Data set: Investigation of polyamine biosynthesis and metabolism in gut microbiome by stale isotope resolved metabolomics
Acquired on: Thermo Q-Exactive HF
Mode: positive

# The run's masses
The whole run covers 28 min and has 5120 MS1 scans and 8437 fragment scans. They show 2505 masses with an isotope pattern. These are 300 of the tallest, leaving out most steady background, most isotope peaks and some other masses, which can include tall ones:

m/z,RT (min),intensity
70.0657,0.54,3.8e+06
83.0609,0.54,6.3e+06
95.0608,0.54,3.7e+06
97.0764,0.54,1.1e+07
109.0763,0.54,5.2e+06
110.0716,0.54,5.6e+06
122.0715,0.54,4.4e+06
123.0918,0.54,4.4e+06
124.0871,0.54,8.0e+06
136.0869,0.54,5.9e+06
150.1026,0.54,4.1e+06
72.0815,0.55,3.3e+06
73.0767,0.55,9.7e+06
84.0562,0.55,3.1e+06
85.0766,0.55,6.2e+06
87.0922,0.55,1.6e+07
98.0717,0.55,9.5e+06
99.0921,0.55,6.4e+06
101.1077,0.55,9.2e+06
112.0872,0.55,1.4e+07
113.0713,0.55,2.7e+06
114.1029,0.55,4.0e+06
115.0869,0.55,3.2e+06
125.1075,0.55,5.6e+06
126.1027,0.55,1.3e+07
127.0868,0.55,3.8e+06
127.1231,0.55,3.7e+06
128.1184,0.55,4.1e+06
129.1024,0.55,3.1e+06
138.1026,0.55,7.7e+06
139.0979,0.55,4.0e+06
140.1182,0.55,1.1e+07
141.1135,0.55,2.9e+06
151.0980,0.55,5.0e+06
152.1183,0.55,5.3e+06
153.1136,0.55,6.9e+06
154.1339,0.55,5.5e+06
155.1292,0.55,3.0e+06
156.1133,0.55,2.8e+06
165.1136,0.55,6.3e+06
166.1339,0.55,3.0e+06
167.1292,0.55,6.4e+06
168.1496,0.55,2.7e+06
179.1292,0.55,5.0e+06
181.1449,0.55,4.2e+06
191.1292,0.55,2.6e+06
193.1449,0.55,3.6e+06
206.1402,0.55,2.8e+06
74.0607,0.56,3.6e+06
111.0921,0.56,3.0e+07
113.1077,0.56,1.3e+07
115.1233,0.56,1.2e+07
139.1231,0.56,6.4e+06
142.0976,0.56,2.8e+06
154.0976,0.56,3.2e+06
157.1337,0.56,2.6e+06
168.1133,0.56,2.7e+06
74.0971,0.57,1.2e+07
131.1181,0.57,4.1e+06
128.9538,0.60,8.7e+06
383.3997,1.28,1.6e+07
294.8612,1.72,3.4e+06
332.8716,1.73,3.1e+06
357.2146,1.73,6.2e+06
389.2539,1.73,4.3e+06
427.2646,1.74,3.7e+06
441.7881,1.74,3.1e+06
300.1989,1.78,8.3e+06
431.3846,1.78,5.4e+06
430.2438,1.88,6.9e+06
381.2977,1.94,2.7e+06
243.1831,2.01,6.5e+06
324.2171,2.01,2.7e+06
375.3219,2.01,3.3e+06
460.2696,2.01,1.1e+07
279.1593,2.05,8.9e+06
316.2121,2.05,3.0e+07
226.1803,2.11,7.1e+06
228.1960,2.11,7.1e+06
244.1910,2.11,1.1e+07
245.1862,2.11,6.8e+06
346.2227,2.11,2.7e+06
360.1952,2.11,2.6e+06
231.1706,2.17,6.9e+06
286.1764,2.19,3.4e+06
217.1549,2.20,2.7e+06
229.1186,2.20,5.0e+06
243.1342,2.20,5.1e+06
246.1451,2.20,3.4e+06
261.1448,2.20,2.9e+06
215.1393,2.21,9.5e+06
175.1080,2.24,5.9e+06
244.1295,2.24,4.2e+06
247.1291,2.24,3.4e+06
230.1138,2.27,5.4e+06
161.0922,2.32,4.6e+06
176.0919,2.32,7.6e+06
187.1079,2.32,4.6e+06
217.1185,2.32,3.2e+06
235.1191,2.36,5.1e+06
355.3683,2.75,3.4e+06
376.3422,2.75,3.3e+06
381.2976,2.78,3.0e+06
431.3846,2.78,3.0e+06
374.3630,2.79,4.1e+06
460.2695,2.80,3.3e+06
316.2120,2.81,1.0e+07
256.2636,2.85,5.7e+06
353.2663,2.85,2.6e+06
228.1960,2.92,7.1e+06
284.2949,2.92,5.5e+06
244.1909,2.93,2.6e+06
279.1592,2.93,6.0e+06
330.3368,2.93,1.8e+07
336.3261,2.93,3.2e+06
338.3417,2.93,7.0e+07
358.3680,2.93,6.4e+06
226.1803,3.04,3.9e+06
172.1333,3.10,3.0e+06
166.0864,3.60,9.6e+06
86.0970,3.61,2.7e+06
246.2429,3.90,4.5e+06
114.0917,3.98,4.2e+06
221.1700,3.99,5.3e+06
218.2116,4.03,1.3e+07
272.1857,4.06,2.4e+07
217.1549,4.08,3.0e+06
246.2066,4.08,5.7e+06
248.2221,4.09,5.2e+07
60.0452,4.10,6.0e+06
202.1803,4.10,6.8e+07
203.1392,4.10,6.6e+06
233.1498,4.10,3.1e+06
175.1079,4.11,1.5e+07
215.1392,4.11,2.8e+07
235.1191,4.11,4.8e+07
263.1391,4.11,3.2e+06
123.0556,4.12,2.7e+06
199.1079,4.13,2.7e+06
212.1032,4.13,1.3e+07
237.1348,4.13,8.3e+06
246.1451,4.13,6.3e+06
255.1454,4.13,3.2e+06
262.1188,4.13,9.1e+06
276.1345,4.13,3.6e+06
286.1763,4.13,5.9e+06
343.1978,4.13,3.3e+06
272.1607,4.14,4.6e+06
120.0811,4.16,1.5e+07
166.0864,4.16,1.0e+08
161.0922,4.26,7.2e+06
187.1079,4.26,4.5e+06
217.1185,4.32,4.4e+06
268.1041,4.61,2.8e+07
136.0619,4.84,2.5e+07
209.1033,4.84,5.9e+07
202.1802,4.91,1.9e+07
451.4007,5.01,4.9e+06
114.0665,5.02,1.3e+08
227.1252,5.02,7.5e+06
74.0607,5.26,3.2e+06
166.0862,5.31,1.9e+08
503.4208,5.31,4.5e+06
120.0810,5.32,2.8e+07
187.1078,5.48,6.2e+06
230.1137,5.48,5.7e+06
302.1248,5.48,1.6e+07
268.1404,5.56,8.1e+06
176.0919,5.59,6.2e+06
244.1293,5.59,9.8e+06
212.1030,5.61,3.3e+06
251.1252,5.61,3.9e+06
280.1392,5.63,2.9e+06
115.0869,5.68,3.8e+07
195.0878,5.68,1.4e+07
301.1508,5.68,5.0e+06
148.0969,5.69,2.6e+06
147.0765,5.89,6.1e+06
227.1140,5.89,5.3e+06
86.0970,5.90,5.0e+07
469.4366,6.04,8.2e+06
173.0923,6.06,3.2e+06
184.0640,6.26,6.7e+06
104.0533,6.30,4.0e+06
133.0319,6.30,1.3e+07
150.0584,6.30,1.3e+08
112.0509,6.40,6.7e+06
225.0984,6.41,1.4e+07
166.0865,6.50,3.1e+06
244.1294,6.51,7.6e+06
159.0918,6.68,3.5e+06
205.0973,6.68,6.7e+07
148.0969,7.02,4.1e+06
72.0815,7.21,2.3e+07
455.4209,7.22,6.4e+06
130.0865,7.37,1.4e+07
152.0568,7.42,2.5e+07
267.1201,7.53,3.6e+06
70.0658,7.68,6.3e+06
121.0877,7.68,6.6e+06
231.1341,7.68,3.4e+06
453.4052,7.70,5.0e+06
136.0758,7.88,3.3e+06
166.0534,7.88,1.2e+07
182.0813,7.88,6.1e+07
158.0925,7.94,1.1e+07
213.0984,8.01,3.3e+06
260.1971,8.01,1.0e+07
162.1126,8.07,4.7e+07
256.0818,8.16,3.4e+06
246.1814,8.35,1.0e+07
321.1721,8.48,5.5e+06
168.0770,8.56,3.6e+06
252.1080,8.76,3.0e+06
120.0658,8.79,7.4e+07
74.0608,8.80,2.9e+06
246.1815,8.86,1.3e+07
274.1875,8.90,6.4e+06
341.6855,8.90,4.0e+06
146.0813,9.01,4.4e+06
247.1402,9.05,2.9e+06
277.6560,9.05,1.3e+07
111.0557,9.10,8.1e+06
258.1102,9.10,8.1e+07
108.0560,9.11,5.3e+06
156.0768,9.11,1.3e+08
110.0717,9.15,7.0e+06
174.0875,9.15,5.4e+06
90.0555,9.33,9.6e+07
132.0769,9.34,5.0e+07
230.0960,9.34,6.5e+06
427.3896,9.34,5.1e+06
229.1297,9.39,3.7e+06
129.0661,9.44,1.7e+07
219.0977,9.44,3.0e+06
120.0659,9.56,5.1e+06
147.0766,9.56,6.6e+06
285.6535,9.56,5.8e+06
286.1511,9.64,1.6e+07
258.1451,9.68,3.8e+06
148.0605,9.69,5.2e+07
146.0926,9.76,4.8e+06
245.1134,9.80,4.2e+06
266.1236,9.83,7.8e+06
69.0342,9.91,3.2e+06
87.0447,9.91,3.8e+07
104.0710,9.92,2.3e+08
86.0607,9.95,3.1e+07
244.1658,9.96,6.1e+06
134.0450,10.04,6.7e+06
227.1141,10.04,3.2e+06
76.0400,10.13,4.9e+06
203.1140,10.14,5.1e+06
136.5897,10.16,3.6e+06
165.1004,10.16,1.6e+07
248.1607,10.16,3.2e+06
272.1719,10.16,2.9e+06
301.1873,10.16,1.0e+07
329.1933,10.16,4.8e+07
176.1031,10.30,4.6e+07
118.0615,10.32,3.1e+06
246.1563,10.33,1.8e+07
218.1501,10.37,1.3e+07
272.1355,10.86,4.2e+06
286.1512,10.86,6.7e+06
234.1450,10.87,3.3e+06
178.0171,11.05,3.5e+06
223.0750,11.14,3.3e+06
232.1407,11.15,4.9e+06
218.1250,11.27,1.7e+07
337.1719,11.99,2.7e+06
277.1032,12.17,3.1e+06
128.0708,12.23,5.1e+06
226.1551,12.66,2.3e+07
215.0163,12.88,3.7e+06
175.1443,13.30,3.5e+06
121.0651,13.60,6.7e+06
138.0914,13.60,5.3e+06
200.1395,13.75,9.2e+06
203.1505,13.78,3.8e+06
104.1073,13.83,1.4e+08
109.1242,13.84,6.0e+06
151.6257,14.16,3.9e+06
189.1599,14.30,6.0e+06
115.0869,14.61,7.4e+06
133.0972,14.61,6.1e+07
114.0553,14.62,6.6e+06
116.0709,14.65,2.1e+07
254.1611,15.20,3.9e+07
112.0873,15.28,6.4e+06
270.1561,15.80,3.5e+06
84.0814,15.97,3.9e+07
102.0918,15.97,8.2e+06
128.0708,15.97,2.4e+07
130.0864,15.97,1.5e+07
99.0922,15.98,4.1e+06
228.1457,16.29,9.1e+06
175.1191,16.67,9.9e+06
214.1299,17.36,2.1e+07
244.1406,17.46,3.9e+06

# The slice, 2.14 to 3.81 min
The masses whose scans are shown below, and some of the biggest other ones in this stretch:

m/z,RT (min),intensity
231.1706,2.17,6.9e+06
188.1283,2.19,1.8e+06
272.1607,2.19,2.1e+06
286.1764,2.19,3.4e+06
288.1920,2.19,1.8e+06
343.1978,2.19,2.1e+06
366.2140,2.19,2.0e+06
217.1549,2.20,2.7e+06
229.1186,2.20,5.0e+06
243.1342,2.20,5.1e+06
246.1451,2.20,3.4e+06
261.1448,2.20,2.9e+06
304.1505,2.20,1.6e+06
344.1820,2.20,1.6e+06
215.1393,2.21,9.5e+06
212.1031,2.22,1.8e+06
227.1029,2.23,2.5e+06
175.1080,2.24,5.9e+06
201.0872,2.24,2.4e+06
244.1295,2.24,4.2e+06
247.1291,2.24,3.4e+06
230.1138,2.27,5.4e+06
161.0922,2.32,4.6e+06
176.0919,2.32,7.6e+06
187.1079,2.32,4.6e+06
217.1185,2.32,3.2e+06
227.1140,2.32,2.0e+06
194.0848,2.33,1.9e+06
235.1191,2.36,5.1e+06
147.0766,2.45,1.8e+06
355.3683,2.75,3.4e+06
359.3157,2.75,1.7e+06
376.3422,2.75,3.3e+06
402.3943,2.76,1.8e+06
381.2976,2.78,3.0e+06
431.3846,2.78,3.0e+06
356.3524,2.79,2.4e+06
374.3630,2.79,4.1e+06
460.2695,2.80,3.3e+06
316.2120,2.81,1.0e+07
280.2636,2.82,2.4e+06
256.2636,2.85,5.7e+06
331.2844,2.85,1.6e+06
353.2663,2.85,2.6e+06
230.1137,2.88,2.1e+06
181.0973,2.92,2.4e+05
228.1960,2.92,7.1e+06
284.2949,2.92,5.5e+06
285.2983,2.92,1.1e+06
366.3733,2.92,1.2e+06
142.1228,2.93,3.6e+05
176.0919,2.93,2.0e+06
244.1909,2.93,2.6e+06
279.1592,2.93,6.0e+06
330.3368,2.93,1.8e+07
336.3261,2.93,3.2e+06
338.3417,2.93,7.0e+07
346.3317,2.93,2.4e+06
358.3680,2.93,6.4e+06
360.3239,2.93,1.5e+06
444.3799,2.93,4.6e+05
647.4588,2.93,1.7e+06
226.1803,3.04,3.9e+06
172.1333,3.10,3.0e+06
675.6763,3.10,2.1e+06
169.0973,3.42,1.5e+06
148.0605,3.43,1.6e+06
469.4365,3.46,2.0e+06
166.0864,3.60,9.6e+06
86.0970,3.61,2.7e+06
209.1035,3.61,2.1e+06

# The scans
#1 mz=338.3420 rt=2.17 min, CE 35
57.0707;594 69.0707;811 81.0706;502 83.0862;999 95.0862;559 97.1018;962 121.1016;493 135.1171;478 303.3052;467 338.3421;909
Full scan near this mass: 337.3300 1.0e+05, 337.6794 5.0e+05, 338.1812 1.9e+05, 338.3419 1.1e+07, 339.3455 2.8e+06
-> C22H44NO+; most likely C22H43NO as [M+H]+. No structure assigned. Likely class: Fatty Acyls.
Peaks: 57.0707: C4H9+ | 69.0707: C5H9+ | 81.0706: C6H9+ | 83.0862: C6H11+ | 95.0862: C7H11+ | 97.1018: C7H13+ | 121.1016: C9H13+ | 135.1171: C10H15+ | 303.3052: C22H39+ (loss of H2O + NH3) | 338.3421: precursor

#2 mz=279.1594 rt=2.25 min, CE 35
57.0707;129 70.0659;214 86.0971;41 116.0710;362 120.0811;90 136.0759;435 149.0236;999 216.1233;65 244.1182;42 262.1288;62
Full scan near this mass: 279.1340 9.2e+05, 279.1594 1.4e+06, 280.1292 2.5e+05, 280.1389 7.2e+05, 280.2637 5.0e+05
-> Small ions: 149.0236 C8H5O3+, 120.0811 C8H10N+, 116.0710 C5H10NO2+, 70.0659 C4H8N+. Commonly read as 149.0236 (phthalate), 70.0659 (proline immonium), though other structures fit. No confident formula. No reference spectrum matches.

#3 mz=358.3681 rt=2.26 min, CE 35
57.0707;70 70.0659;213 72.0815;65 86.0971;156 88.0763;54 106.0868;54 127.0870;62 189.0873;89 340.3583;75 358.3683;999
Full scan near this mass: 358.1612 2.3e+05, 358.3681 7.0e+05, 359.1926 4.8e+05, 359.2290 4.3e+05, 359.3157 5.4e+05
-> Best ion formula, uncertain: C22H48NO2+. The spectrum may be mixed.
Structure candidates for C22H44O2 [M+NH4]+, most likely first: Butyl stearate, CCCCCCCCCCCCCCCCCC(=O)OCCCC: 0.07 | behenic-acid, CCCCCCCCCCCCCCCCCCCCCC(=O)O: 0.03 | not listed: 0.90
Peaks: 57.0707: C4H9+ | 70.0659: C4H8N+ | 72.0815: C4H10N+ | 86.0971: C5H12N+ | 88.0763: C4H10NO+ | 106.0868: C4H12NO2+ | 340.3583: C22H46NO+ (loss of H2O) | 358.3683: precursor

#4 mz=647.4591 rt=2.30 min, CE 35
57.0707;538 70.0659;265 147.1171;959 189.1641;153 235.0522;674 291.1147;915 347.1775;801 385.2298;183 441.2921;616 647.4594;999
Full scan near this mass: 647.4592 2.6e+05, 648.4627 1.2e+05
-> Small ions: 147.1171 C11H15+, 70.0659 C4H8N+. Commonly read as 70.0659 (proline immonium), though other structures fit. No confident formula. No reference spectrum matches.

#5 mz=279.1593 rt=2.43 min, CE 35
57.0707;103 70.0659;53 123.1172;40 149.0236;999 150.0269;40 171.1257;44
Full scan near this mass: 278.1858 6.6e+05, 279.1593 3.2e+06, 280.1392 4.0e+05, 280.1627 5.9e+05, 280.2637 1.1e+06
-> Ion formula C16H23O4+; adduct and structure open. Likely class: Benzene and substituted derivatives. This scan alone may not settle the call.
Structure candidates for C16H22O4 [M+H]+, most likely first: Diisobutyl phthalate, CC(C)COC(=O)c1ccccc1C(=O)OCC(C)C: 0.18 | Dibutyl phthalate, CCCCOC(=O)c1ccccc1C(=O)OCCCC: 0.12 | Octyl hydrogen phthalate, CCCCCCCCOC(=O)c1ccccc1C(=O)O: 0.05 | not listed: 0.65
Peaks: 57.0707: C4H9+ | 123.1172: C9H15+ | 149.0236: C8H5O3+

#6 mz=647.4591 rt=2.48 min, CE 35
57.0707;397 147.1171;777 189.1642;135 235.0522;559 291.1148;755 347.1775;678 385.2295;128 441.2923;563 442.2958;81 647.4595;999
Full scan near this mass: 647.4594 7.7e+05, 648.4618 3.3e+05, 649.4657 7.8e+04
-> [M+H]+ of C42H63O3P; best candidate, uncertain: Irgafos 168, CC(C)(C)c1ccc(OP(Oc2ccc(C(C)(C)C)cc2C(C)(C)C)Oc2ccc(C(C)(C)C)cc2C(C)(C)C)c(C(C)(C)C)c1. Likely class: Benzene and substituted derivatives.
Structure candidates for C42H63O3P [M+H]+, most likely first: Irgafos 168, CC(C)(C)c1ccc(OP(Oc2ccc(C(C)(C)C)cc2C(C)(C)C)Oc2ccc(C(C)(C)C)cc2C(C)(C)C)c(C(C)(C)C)c1: 0.60 | tris(3,5-ditert-butylphenyl) phosphite, CC(C)(C)c1cc(OP(Oc2cc(C(C)(C)C)cc(C(C)(C)C)c2)Oc2cc(C(C)(C)C)cc(C(C)(C)C)c2)cc(C(C)(C)C)c1: 0.04 | not listed: 0.36
Peaks: 57.0707: C4H9+ | 147.1171: C11H15+ | 189.1642: C14H21+ | 235.0522: C12H12O3P+ | 291.1148: C16H20O3P+ | 347.1775: C20H28O3P+ | 647.4595: precursor

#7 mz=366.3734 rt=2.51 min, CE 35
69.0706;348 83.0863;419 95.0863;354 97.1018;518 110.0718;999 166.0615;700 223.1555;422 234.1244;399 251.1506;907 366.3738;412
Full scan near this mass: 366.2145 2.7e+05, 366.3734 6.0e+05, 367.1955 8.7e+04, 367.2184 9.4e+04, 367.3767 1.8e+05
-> Best ion formula, uncertain: C24H48NO+.
Peaks: 69.0706: C5H9+ | 83.0863: C6H11+ | 95.0863: C7H11+ | 97.1018: C7H13+ | 366.3738: precursor

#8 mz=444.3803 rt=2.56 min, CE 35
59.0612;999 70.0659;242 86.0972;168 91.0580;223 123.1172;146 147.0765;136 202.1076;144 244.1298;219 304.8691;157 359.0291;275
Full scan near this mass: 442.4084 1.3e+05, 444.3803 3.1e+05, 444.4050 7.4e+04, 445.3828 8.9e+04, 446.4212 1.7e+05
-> Small ions: 147.0765 C5H11N2O3+, 123.1172 C9H15+, 86.0972 C5H12N+, 70.0659 C4H8N+. Commonly read as 86.0972 (leucine or isoleucine immonium), 70.0659 (proline immonium), though other structures fit. No confident formula. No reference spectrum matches.

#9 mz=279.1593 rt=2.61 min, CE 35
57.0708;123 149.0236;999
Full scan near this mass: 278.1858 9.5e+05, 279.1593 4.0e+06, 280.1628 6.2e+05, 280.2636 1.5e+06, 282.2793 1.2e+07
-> C16H23O4+; most likely C16H22O4 as [M+H]+. No structure assigned. Likely class: Benzene and substituted derivatives.
Peaks: 57.0708: C4H9+ | 149.0236: C8H5O3+

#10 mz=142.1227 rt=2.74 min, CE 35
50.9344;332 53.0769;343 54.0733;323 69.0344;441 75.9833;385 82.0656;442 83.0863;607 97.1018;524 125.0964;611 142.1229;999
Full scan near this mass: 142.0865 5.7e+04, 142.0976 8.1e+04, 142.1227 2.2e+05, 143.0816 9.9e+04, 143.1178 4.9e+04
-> Ion formula C8H16NO+; adduct and structure open.
Peaks: 69.0344: C4H5O+ (loss of C4H11N) | 82.0656: C5H8N+ (loss of C3H8O) | 83.0863: C6H11+ (loss of C2H5NO) | 97.1018: C7H13+ (loss of CH3NO) | 125.0964: C8H13O+ (loss of NH3) | 142.1229: precursor

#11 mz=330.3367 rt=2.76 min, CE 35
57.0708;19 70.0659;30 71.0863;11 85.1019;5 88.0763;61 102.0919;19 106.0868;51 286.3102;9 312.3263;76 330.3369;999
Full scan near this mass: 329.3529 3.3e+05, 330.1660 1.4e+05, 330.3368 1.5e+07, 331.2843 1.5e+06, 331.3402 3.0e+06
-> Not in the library, but it fragments like Lauryldiethanolamine (CCCCCCCCCCCCN(CCO)CCO) offset by +56.0626 = +C4H8. So [M+H]+ of C20H43NO2. Reads as C4H8 more (longer chain). The link is tentative.
Peaks: 57.0708: C4H9+ | 70.0659: C4H8N+ | 71.0863: C5H11+ | 85.1019: C6H13+ | 88.0763: C4H10NO+ | 102.0919: C5H12NO+ | 106.0868: C4H12NO2+ | 312.3263: C20H42NO+ (loss of H2O) | 330.3369: precursor

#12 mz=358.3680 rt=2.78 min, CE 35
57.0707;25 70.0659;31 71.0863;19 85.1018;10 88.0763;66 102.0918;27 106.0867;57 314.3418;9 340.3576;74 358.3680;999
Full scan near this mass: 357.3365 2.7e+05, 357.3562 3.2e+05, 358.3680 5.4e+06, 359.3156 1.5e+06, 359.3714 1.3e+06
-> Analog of Lauryldiethanolamine (CCCCCCCCCCCCN(CCO)CCO); mass difference +84.0939, +C6H12. Likely C22H47NO2, observed as [M+H]+. Likely change: C6H12 more (longer chain). The formula is firmer than the structure.
Peaks: 57.0707: C4H9+ | 70.0659: C4H8N+ | 71.0863: C5H11+ | 85.1018: C6H13+ | 88.0763: C4H10NO+ | 102.0918: C5H12NO+ | 106.0867: C4H12NO2+ | 358.3680: precursor

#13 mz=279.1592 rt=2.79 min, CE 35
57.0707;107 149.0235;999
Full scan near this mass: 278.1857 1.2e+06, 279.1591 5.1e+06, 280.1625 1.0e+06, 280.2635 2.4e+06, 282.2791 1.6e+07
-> C16H23O4+; most likely C16H22O4 as [M+H]+. No structure assigned. Likely class: Benzene and substituted derivatives.
Peaks: 57.0707: C4H9+ | 149.0235: C8H5O3+

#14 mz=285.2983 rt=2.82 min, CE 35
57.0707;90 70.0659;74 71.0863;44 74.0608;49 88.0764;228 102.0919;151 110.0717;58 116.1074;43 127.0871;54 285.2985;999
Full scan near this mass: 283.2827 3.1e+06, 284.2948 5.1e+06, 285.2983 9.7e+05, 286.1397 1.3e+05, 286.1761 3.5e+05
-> Small ions: 74.0608 C3H8NO+, 71.0863 C5H11+, 70.0659 C4H8N+. Commonly read as 70.0659 (proline immonium), though other structures fit. No confident formula. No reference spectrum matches.

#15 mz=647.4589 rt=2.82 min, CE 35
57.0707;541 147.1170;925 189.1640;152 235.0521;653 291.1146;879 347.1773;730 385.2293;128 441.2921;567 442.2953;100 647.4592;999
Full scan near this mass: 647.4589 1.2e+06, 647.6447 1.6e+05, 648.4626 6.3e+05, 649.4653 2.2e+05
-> C42H64O3P+; most likely C42H63O3P as [M+H]+. No structure assigned. Likely class: Benzene and substituted derivatives.
Peaks: 57.0707: C4H9+ | 147.1170: C11H15+ | 189.1640: C14H21+ | 235.0521: C12H12O3P+ | 291.1146: C16H20O3P+ | 347.1773: C20H28O3P+ | 647.4592: precursor

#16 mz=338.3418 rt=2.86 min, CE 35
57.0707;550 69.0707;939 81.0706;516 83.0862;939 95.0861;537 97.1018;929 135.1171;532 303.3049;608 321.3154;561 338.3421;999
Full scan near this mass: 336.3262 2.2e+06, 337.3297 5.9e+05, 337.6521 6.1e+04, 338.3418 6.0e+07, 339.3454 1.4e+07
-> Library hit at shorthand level: FA 22:1 amide | C22H43NO | [M+H]+. Compound class: fatty acid amide.
Peaks: 57.0707: C4H9+ | 69.0707: C5H9+ | 81.0706: C6H9+ | 83.0862: C6H11+ | 95.0861: C7H11+ | 97.1018: C7H13+ | 135.1171: C10H15+ | 303.3049: C22H39+ (loss of H2O + NH3) | 321.3154: C22H41O+ (loss of NH3) | 338.3421: precursor

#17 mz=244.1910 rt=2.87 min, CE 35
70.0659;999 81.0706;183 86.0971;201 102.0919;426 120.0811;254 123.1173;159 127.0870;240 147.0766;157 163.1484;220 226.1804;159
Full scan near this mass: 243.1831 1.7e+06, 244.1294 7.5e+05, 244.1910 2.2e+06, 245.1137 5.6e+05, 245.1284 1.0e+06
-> Best ion formula, uncertain: C13H26NO3+.
Peaks: 70.0659: C4H8N+ | 81.0706: C6H9+ | 86.0971: C5H12N+ | 102.0919: C5H12NO+ | 120.0811: C8H10N+ | 123.1173: C9H15+ | 163.1484: C12H19+ | 226.1804: C13H24NO2+ (loss of H2O)

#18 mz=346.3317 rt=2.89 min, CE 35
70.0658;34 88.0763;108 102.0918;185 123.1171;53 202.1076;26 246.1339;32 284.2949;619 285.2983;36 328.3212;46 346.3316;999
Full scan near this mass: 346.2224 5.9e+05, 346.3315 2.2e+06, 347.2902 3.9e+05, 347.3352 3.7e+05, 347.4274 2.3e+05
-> Ion formula C20H44NO3+; adduct and structure open.

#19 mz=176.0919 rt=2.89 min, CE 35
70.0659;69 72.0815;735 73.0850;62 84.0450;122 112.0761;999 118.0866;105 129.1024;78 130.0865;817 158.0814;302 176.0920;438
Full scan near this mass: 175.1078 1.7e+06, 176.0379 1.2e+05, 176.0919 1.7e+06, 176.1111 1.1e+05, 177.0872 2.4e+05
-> Ion formula C7H14NO4+; adduct and structure open.
Peaks: 70.0659: C4H8N+ | 72.0815: C4H10N+ | 84.0450: C4H6NO+ (loss of C3H8O3) | 112.0761: C6H10NO+ (loss of CH2O2 + H2O) | 118.0866: C5H12NO2+ (loss of C2H2O2) | 130.0865: C6H12NO2+ (loss of CH2O2) | 158.0814: C7H12NO3+ (loss of H2O) | 176.0920: precursor

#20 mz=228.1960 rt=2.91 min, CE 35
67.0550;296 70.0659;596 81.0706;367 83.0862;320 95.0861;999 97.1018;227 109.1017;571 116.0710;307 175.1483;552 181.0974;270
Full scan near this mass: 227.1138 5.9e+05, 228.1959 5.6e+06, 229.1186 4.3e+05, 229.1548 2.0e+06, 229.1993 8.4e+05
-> Ion formula C13H26NO2+; adduct and structure open. Likely class: Fatty Acyls.
Peaks: 67.0550: C5H7+ | 70.0659: C4H8N+ | 81.0706: C6H9+ | 83.0862: C6H11+ | 95.0861: C7H11+ | 97.1018: C7H13+ | 109.1017: C8H13+ | 116.0710: C5H10NO2+ | 175.1483: C13H19+ (loss of 2 H2O + NH3)

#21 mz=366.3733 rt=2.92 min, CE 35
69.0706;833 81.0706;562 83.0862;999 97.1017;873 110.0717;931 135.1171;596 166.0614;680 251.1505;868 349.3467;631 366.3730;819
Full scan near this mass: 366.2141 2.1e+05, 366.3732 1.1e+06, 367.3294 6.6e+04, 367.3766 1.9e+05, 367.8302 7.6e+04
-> Tentatively the lipid FA 24:1 amide (C24H47NO, [M+H]+).
Peaks: 69.0706: C5H9+ | 81.0706: C6H9+ | 83.0862: C6H11+ | 97.1017: C7H13+ | 135.1171: C10H15+ | 349.3467: C24H45O+ (loss of NH3) | 366.3730: precursor

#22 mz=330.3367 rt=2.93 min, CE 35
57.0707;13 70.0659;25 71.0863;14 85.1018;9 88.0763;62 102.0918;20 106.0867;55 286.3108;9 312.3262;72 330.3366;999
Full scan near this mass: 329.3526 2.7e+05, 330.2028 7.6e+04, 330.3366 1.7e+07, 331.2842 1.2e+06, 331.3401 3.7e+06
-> Ion formula C20H44NO2+; adduct and structure open.
Peaks: 57.0707: C4H9+ | 71.0863: C5H11+ | 85.1018: C6H13+ | 286.3108: C18H40NO+ (loss of C2H4O) | 330.3366: precursor

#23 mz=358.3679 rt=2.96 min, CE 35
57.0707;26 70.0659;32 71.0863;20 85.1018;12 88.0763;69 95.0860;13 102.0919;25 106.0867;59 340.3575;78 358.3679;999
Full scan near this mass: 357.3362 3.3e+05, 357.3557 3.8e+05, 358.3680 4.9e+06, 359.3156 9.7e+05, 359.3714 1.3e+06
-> Ion formula C22H48NO2+; adduct and structure open.
Peaks: 57.0707: C4H9+ | 71.0863: C5H11+ | 85.1018: C6H13+ | 95.0860: C7H11+ | 358.3679: precursor

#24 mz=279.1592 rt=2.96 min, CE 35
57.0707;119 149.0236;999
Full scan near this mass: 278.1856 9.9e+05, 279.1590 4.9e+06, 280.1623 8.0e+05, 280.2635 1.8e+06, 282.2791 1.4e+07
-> C16H23O4+; most likely C16H22O4 as [M+H]+. No structure assigned. Likely class: Benzene and substituted derivatives.
Peaks: 57.0707: C4H9+ | 149.0236: C8H5O3+

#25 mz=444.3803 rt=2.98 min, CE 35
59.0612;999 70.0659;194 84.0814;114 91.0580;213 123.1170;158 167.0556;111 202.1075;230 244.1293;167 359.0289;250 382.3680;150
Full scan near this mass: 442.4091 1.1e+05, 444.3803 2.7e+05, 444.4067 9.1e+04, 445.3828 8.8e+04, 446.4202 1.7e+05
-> Small ions: 123.1170 C9H15+, 84.0814 C5H10N+, 70.0659 C4H8N+. Commonly read as 70.0659 (proline immonium), though other structures fit. No confident formula. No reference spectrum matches.

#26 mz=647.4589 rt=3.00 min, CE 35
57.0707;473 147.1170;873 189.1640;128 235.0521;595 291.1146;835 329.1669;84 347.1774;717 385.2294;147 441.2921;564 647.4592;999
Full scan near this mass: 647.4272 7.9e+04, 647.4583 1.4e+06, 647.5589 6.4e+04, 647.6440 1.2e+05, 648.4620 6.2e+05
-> C42H64O3P+; most likely C42H63O3P as [M+H]+. No structure assigned. Likely class: Benzene and substituted derivatives.
Peaks: 57.0707: C4H9+ | 147.1170: C11H15+ | 189.1640: C14H21+ | 235.0521: C12H12O3P+ | 291.1146: C16H20O3P+ | 347.1774: C20H28O3P+ | 647.4592: precursor

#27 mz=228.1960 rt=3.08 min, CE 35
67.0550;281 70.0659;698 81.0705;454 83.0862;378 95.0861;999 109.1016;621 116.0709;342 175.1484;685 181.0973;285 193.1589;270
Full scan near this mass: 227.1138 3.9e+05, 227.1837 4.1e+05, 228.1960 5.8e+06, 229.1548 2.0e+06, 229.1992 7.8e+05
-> Ion formula C13H26NO2+; adduct and structure open.
Peaks: 67.0550: C5H7+ | 70.0659: C4H8N+ | 81.0705: C6H9+ | 83.0862: C6H11+ | 95.0861: C7H11+ | 109.1016: C8H13+ | 116.0709: C5H10NO2+ | 175.1484: C13H19+ (loss of 2 H2O + NH3) | 193.1589: C13H21O+ (loss of H2O + NH3)

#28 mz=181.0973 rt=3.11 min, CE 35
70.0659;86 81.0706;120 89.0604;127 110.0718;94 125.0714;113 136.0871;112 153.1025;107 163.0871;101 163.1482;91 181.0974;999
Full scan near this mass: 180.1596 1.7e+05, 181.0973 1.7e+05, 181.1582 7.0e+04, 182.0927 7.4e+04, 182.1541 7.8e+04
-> Best ion formula, uncertain: C9H13N2O2+.
Peaks: 70.0659: C4H8N+ | 81.0706: C6H9+ | 125.0714: C6H9N2O+ (loss of C3H4O) | 153.1025: C8H13N2O+ (loss of CO) | 163.0871: C9H11N2O+ (loss of H2O) | 181.0974: precursor

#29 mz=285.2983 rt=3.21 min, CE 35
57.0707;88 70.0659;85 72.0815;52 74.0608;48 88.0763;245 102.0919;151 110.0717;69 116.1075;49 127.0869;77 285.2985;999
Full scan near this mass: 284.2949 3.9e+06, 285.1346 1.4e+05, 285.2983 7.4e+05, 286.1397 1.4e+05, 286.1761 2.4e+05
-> Small ions: 74.0608 C3H8NO+, 72.0815 C4H10N+, 70.0659 C4H8N+. Commonly read as 70.0659 (proline immonium), though other structures fit. No confident formula. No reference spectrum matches.

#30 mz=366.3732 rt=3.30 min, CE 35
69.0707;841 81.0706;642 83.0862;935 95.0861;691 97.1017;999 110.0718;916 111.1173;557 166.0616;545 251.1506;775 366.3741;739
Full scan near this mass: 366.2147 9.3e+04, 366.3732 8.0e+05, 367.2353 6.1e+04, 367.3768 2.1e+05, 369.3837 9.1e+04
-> Tentatively the lipid FA 24:1 amide (C24H47NO, [M+H]+).
Peaks: 69.0707: C5H9+ | 81.0706: C6H9+ | 83.0862: C6H11+ | 95.0861: C7H11+ | 97.1017: C7H13+ | 111.1173: C8H15+ | 366.3741: precursor

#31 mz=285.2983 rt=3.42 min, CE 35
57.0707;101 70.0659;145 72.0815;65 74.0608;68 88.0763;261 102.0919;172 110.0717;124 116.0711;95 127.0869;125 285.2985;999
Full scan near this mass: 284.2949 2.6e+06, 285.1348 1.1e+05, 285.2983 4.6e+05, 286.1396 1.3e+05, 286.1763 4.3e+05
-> Small ions: 74.0608 C3H8NO+, 72.0815 C4H10N+, 70.0659 C4H8N+. Commonly read as 70.0659 (proline immonium), though other structures fit. No confident formula. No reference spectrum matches.

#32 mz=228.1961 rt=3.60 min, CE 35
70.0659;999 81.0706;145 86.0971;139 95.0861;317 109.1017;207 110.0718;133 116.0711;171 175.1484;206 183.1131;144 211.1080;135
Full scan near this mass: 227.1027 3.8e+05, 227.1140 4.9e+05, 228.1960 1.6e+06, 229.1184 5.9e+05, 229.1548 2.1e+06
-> Ion formula C13H26NO2+; adduct and structure open.
Peaks: 70.0659: C4H8N+ | 81.0706: C6H9+ | 86.0971: C5H12N+ | 95.0861: C7H11+ | 109.1017: C8H13+ | 116.0711: C5H10NO2+ | 175.1484: C13H19+ (loss of 2 H2O + NH3)

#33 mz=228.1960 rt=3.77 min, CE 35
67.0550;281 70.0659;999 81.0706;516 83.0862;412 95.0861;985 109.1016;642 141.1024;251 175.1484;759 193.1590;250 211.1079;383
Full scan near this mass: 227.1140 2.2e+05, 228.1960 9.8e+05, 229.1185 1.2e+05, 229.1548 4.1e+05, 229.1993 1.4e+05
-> Ion formula C13H26NO2+; adduct and structure open.
Peaks: 67.0550: C5H7+ | 81.0706: C6H9+ | 83.0862: C6H11+ | 95.0861: C7H11+ | 109.1016: C8H13+ | 175.1484: C13H19+ (loss of 2 H2O + NH3) | 193.1590: C13H21O+ (loss of H2O + NH3)

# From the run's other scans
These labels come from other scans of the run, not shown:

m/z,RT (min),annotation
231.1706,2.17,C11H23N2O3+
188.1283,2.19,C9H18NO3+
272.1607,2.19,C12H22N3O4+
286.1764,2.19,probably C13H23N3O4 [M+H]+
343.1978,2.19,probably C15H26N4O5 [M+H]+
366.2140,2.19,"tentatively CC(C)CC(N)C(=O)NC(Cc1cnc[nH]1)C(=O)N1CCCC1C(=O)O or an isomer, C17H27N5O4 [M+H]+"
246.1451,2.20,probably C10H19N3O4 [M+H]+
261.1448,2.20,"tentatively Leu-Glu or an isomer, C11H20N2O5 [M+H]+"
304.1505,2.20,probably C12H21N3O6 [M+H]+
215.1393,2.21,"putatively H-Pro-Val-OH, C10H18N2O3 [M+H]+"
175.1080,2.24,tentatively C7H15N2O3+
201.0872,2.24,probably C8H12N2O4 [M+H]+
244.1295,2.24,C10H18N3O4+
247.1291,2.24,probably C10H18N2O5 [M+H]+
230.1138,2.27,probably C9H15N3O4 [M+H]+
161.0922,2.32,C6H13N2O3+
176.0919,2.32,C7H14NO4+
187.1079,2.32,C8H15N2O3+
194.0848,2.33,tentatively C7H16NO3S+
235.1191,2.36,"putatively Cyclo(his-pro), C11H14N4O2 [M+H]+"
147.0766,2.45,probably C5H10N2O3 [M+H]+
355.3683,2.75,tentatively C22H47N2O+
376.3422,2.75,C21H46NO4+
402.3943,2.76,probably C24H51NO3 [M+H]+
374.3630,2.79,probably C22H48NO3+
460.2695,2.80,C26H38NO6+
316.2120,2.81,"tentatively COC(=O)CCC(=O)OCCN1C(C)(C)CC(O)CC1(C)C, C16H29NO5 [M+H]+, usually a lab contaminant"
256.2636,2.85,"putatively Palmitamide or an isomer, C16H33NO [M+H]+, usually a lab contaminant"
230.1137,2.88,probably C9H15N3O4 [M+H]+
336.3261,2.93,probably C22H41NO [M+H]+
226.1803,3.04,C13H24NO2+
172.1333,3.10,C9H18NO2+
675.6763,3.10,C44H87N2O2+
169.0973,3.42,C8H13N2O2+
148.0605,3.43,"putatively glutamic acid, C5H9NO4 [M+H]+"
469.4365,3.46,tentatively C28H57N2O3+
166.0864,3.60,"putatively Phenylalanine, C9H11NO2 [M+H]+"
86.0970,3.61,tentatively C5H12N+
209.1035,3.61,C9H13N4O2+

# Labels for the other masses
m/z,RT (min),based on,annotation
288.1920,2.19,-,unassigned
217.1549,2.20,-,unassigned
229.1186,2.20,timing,probably [M+H-H2O]+ of the molecule that gives 247.1291 (C10H18N2O5)
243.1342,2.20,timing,probably [M+H-H2O]+ of the molecule that gives 261.1448 (tentatively Leu-Glu or an isomer)
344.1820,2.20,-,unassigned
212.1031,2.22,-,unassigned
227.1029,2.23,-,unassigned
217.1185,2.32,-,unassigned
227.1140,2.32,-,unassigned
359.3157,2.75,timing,probably [M+H]+ of the molecule that gives 376.3422 (C21H42O4)
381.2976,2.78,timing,probably [M+Na]+ of the molecule that gives 376.3422 (C21H42O4)
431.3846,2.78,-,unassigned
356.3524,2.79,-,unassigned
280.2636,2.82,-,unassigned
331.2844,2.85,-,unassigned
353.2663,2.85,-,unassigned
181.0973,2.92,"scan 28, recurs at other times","tentatively C9H13N2O2+ (perhaps background, or a peak's tail)"
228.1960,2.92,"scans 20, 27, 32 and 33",C13H26NO2+
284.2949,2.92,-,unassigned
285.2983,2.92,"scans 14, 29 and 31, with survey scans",probably an isotope peak of 284.2949
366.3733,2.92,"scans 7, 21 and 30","tentatively FA 24:1 amide, C24H47NO [M+H]+, usually a lab contaminant"
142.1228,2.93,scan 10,C8H16NO+
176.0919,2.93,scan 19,C7H14NO4+
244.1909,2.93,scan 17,tentatively C13H26NO3+
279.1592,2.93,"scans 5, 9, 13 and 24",probably C16H22O4 [M+H]+
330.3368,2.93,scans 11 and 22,probably C20H43NO2 [M+H]+
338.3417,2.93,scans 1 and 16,"putatively FA 22:1 amide, C22H43NO [M+H]+, usually a lab contaminant"
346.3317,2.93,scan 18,probably C20H44NO3+
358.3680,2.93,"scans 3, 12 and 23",probably C22H47NO2 [M+H]+
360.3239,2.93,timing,"probably [M+Na]+ of the molecule that gives 338.3417 (putatively FA 22:1 amide), usually a lab contaminant"
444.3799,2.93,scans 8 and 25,unassigned
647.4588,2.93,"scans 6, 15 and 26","tentatively Irgafos 168, C42H63O3P [M+H]+, usually a lab contaminant"

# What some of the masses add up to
- At 2.20 min, 2 masses probably come from one molecule, tentatively Leu-Glu or an isomer (C11H20N2O5): 261.1448 [M+H]+ and 243.1342 [M+H-H2O]+.
- At 2.24 min, 2 masses probably come from one molecule, C10H18N2O5: 247.1291 [M+H]+ and 229.1186 [M+H-H2O]+.
- At 2.75 min, 3 masses probably come from one molecule, C21H42O4: 376.3422 [M+NH4]+, 359.3157 [M+H]+ and 381.2976 [M+Na]+.
- At 2.93 min, 2 masses probably come from one molecule, putatively FA 22:1 amide (C22H43NO), usually a lab contaminant: 338.3417 [M+H]+ and 360.3239 [M+Na]+.